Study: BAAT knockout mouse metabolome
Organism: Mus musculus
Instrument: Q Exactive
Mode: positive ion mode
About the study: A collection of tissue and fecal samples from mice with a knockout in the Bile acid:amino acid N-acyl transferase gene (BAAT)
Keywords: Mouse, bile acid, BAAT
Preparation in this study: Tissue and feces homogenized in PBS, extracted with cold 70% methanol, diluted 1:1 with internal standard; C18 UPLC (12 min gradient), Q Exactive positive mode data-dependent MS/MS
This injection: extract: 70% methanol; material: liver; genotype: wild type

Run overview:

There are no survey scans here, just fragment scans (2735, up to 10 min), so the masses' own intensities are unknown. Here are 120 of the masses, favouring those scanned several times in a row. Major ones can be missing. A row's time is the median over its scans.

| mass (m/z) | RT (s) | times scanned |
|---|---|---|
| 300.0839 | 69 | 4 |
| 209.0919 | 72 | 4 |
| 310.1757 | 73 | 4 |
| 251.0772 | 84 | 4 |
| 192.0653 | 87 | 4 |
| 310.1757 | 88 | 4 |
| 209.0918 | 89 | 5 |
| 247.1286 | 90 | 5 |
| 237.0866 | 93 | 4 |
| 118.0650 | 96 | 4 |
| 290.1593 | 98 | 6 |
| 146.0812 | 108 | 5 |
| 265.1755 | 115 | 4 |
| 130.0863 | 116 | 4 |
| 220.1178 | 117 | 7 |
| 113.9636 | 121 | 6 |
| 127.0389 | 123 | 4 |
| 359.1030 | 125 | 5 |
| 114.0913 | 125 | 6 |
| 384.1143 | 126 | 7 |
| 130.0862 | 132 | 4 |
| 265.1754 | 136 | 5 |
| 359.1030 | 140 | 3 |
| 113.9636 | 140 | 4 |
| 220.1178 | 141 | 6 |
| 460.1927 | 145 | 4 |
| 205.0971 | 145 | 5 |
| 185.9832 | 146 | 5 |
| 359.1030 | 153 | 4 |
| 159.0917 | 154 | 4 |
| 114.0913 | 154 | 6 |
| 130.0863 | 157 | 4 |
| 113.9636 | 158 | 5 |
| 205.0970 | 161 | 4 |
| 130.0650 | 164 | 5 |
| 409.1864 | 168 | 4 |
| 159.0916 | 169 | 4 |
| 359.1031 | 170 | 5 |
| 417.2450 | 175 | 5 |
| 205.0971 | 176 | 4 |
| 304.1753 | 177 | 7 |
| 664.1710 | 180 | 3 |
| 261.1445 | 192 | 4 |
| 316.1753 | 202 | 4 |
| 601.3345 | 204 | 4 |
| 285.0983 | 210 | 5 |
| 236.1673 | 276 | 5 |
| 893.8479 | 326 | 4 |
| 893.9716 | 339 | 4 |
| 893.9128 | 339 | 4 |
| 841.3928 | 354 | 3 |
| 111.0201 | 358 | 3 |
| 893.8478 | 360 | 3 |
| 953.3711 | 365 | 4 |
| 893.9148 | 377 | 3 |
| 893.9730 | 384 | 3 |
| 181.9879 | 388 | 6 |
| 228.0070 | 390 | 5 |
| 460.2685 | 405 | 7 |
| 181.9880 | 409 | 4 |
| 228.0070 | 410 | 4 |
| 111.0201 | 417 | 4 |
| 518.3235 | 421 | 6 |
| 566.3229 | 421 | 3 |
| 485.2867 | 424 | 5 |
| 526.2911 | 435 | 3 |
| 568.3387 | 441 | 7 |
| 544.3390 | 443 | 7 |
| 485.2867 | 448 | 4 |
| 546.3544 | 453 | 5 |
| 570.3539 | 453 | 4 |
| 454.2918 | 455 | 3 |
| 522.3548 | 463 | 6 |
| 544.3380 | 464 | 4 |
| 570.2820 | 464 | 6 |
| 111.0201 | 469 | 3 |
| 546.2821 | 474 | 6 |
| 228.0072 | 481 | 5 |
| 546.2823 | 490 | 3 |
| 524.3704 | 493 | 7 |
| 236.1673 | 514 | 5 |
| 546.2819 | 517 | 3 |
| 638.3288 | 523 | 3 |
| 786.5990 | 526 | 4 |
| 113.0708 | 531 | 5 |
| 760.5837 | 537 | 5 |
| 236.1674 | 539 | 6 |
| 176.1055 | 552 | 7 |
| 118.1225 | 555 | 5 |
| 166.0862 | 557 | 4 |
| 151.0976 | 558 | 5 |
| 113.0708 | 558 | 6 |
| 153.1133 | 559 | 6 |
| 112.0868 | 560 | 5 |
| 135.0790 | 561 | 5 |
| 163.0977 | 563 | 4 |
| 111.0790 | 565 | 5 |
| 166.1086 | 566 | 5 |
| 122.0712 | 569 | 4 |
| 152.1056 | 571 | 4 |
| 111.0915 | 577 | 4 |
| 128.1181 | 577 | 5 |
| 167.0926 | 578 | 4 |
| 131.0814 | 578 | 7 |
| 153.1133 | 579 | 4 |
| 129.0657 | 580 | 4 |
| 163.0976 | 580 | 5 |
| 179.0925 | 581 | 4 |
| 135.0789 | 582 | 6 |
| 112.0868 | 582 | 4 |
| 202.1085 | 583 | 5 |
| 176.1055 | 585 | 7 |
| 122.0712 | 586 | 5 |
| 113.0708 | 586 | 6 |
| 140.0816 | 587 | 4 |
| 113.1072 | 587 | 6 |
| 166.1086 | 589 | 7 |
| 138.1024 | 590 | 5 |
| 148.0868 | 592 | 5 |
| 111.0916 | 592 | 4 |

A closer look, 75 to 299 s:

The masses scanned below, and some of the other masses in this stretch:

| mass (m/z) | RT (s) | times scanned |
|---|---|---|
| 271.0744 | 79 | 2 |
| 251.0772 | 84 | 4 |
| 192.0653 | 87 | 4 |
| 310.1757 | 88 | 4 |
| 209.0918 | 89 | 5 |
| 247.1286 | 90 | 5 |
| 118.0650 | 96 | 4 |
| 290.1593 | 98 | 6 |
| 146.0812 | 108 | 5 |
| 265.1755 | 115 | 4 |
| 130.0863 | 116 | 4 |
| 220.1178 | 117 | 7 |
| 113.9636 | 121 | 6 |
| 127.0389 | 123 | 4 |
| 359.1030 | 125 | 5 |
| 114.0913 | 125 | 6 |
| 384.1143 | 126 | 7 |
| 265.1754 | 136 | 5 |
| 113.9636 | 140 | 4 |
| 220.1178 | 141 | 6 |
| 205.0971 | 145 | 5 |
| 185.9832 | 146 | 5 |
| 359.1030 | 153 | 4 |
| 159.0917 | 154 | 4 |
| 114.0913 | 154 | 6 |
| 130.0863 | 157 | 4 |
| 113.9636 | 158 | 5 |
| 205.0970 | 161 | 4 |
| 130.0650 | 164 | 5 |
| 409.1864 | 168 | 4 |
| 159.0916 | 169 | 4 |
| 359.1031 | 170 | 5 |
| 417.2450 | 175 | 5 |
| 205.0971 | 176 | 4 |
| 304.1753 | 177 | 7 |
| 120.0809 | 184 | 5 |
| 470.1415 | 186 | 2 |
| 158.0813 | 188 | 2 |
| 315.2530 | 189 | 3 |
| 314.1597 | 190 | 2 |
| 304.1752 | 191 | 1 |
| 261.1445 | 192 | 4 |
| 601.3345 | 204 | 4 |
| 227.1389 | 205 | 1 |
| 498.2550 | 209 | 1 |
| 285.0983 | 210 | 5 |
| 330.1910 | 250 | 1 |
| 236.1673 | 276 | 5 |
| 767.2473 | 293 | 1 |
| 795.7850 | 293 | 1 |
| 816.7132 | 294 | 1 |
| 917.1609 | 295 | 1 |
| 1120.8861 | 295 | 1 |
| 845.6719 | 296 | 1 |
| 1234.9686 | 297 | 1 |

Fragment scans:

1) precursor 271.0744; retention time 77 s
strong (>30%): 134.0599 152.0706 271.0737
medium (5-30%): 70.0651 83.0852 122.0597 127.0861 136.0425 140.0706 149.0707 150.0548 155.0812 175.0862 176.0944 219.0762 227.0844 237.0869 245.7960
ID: Best ion formula, uncertain: C11H15N2O4S+.
Possible structures for C11H14N2O4S [M+H]+ (probability): 0.35 Cc1ncc(CO)c(C2NC(C(=O)O)CS2)c1O | 0.05 Cc1ncc(CO)c(C=NC(CS)C(=O)O)c1O (in silico) | 0.60 none of these

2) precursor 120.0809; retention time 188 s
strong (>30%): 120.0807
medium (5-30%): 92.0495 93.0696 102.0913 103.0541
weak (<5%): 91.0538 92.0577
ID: The ion is C8H10N+. Likely class: Organonitrogen compounds.

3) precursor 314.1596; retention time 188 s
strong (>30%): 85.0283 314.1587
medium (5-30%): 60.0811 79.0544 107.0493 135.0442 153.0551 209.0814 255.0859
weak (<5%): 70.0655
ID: The ion is C15H24NO6+. Likely class: Fatty Acyls.

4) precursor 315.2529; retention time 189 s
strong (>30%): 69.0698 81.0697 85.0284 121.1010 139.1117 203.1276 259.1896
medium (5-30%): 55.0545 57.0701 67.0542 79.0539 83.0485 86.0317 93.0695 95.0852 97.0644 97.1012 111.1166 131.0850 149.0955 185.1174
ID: Level 2: Dibutyl sebacate | C18H34O4 | [M+H]+ | CCCCOC(=O)CCCCCCCCC(=O)OCCCC. Belongs to Fatty Acyls.

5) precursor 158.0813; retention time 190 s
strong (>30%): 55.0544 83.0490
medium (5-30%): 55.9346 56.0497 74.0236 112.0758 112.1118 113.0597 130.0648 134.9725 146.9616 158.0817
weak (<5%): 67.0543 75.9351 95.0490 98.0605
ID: The ion is C7H12NO3+.

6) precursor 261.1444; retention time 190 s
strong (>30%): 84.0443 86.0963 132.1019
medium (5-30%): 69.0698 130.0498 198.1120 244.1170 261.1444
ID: Putatively gamma-Glutamylleucine (C11H20N2O5, [M+H]+): CC(C)CC(NC(=O)CCC(N)C(=O)O)C(=O)O No standard was run, so an isomer is possible. (Organic acids and derivatives / Carboxylic acids and derivatives)

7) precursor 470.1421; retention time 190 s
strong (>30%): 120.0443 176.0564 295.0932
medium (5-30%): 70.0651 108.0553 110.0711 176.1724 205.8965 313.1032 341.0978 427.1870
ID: C20H20N7O7+; most likely C20H19N7O7 as [M+H]+. No structure assigned. Likely class: Carboxylic acids and derivatives.
Possible structures for C20H19N7O7 [M+H]+ (probability): 0.45 N=c1nc(O)c2nc(CN(C=O)c3ccc(C(=O)NC(CCC(=O)O)C(=O)O)cc3)cnc2[nH]1 | 0.55 none of these

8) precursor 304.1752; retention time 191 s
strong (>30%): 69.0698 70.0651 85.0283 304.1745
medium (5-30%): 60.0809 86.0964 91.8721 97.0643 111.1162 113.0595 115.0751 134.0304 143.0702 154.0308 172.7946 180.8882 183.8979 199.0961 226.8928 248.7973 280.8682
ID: Level 3: CAR 7:1;O2 | C14H25NO6 | [M+H]+.

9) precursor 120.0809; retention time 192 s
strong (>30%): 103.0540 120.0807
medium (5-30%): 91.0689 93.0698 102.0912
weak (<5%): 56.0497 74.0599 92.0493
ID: The ion is C8H10N+.

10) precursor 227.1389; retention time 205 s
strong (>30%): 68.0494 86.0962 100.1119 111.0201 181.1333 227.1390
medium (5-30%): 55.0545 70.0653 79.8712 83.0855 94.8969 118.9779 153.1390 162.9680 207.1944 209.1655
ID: C11H19N2O3+; most likely C11H18N2O3 as [M+H]+. No structure assigned. Likely class: Carboxylic acids and derivatives.
Possible structures for C11H18N2O3 [M+H]+ (probability): 0.11 CCC(C)C(NC(=O)C1CC=CN1)C(=O)O (in silico) | 0.89 none of these

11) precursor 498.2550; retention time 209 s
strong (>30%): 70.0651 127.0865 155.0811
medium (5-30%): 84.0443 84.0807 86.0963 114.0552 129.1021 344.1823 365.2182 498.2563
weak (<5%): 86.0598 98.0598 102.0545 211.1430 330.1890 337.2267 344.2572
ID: C22H36N5O8+; most likely C22H35N5O8 as [M+H]+. No structure assigned. Likely class: Polypeptides.
Possible structures for C22H35N5O8 [M+H]+ (probability): 0.21 CCC(C)C(NC(=O)C1CCCN1C(=O)C1CCCN1C(=O)CN)C(=O)NC(CC(=O)O)C(=O)O (in silico) | 0.79 none of these

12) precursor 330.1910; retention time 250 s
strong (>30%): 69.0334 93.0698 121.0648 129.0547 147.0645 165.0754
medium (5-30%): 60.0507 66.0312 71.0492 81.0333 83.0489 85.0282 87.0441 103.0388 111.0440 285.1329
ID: The ion is C16H28NO6+.
Possible structures for C16H24O6 [M+NH4]+ (probability): 0.14 CCC1(c2ccc(C)cc2)OC(C(O)CO)C(C(O)CO)O1 | 0.03 CC(C)c1ccc(C2OC(CO)C(O)C(C(O)CO)O2)cc1 | 0.83 none of these

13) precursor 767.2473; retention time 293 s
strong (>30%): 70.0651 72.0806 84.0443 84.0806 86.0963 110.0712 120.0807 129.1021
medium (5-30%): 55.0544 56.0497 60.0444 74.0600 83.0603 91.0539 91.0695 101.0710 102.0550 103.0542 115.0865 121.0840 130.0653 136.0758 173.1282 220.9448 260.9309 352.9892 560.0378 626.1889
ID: Small ions: 110.0712 C5H8N3+, 86.0963 C5H12N+, 84.0806 C5H10N+, 84.0443 C4H6NO+, 70.0651 C4H8N+. No confident formula. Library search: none.

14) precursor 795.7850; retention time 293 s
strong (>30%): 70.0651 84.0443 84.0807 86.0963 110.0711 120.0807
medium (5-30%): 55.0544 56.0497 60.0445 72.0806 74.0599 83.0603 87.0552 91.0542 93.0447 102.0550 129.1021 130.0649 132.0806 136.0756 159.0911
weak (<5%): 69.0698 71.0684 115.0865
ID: Small ions: 110.0711 C5H8N3+, 86.0963 C5H12N+, 84.0807 C5H10N+, 84.0443 C4H6NO+, 70.0651 C4H8N+. No confident formula. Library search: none.

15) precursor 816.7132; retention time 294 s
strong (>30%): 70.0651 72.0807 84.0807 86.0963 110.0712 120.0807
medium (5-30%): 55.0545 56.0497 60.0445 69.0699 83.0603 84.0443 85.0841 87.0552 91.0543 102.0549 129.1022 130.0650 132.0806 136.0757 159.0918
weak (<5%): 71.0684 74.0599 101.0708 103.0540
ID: Small ions: 110.0712 C5H8N3+, 86.0963 C5H12N+, 84.0807 C5H10N+, 72.0807 C4H10N+, 70.0651 C4H8N+. No confident formula. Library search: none.

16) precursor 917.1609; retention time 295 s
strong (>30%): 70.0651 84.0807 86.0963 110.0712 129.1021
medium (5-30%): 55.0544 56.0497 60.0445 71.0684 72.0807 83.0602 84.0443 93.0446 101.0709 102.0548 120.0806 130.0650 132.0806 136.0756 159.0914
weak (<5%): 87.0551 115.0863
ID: Small ions: 110.0712 C5H8N3+, 86.0963 C5H12N+, 84.0807 C5H10N+, 72.0807 C4H10N+, 70.0651 C4H8N+. No confident formula. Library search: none.

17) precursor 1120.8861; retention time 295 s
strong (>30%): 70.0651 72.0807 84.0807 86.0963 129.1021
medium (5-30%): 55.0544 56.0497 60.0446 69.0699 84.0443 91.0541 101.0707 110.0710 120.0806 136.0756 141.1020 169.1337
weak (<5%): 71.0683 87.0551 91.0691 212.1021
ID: Small ions: 86.0963 C5H12N+, 84.0807 C5H10N+, 84.0443 C4H6NO+, 72.0807 C4H10N+, 70.0651 C4H8N+. No confident formula. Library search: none.

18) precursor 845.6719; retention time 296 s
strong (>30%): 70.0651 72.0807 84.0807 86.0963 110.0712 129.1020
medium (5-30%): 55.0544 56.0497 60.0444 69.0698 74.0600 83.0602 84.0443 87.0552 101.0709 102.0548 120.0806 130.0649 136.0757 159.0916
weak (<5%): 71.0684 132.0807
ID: Small ions: 110.0712 C5H8N3+, 86.0963 C5H12N+, 84.0807 C5H10N+, 72.0807 C4H10N+, 70.0651 C4H8N+. No confident formula. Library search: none.

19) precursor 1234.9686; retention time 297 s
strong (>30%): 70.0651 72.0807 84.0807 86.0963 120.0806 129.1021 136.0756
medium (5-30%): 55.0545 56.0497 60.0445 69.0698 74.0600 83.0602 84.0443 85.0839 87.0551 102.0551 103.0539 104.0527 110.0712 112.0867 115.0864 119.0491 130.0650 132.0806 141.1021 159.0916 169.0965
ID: Small ions: 136.0756 C8H10NO+, 86.0963 C5H12N+, 84.0807 C5H10N+, 72.0807 C4H10N+, 70.0651 C4H8N+. No confident formula. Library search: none.

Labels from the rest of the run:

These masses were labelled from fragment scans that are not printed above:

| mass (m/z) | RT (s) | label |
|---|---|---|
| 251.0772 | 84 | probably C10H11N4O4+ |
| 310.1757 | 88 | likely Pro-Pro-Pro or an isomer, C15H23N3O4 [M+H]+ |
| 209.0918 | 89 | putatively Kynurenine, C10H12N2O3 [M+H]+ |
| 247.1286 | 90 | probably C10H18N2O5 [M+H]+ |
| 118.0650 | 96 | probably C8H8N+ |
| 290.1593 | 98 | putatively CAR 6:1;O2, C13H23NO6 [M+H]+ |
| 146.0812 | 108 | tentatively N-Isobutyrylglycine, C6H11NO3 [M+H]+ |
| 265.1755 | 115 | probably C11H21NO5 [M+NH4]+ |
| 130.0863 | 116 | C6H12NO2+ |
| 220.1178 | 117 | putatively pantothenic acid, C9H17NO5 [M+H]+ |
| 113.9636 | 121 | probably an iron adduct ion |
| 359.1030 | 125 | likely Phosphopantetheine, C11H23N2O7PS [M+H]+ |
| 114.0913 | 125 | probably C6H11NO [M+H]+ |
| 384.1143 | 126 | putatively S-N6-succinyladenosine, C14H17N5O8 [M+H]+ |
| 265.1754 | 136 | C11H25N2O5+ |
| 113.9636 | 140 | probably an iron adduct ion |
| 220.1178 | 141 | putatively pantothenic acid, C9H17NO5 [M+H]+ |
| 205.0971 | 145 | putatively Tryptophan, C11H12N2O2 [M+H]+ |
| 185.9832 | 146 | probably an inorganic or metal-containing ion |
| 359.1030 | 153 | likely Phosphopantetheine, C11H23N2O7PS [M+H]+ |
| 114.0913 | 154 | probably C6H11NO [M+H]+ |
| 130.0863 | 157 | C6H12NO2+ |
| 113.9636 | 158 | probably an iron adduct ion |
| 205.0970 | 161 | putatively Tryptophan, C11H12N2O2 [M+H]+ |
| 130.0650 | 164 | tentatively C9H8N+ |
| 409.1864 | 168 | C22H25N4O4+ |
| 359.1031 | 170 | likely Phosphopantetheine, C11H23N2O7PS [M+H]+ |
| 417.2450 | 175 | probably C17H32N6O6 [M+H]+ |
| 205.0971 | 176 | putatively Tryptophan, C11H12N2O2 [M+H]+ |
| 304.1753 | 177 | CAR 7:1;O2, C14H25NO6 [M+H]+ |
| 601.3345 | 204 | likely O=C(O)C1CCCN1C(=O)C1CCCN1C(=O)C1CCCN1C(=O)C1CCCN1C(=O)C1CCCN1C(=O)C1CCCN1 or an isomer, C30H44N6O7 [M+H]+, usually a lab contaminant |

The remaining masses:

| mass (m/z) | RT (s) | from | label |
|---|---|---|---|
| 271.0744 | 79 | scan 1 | tentatively C11H15N2O4S+ |
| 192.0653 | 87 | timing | probably [M+H-NH3]+ of the molecule that gives 209.0918 (putatively Kynurenine) |
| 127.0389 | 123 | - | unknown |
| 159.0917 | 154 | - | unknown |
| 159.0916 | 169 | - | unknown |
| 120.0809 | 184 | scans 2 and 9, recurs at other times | C8H10N+ (perhaps background, or a peak's tail) |
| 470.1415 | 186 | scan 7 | probably C20H19N7O7 [M+H]+ |
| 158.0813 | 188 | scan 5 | C7H12NO3+ |
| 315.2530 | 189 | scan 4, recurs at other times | putatively Dibutyl sebacate, C18H34O4 [M+H]+, usually a lab contaminant (perhaps background, or a peak's tail) |
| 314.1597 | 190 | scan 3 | C15H24NO6+ |
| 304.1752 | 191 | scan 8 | CAR 7:1;O2, C14H25NO6 [M+H]+ |
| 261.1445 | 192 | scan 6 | putatively gamma-Glutamylleucine or an isomer, C11H20N2O5 [M+H]+ |
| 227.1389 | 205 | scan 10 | probably C11H18N2O3 [M+H]+ |
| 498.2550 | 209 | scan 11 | probably C22H35N5O8 [M+H]+ |
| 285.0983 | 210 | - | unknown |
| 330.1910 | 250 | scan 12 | C16H28NO6+ |
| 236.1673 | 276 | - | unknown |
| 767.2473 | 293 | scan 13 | unknown |
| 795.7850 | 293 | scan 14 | unknown |
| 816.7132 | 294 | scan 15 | unknown |
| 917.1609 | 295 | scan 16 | unknown |
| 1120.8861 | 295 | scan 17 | unknown |
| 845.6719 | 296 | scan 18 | unknown |
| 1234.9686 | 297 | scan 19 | unknown |

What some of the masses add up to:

- At 89 s, 2 masses probably come from one molecule, putatively Kynurenine (C10H12N2O3): 209.0918 [M+H]+ and 192.0653 [M+H-NH3]+.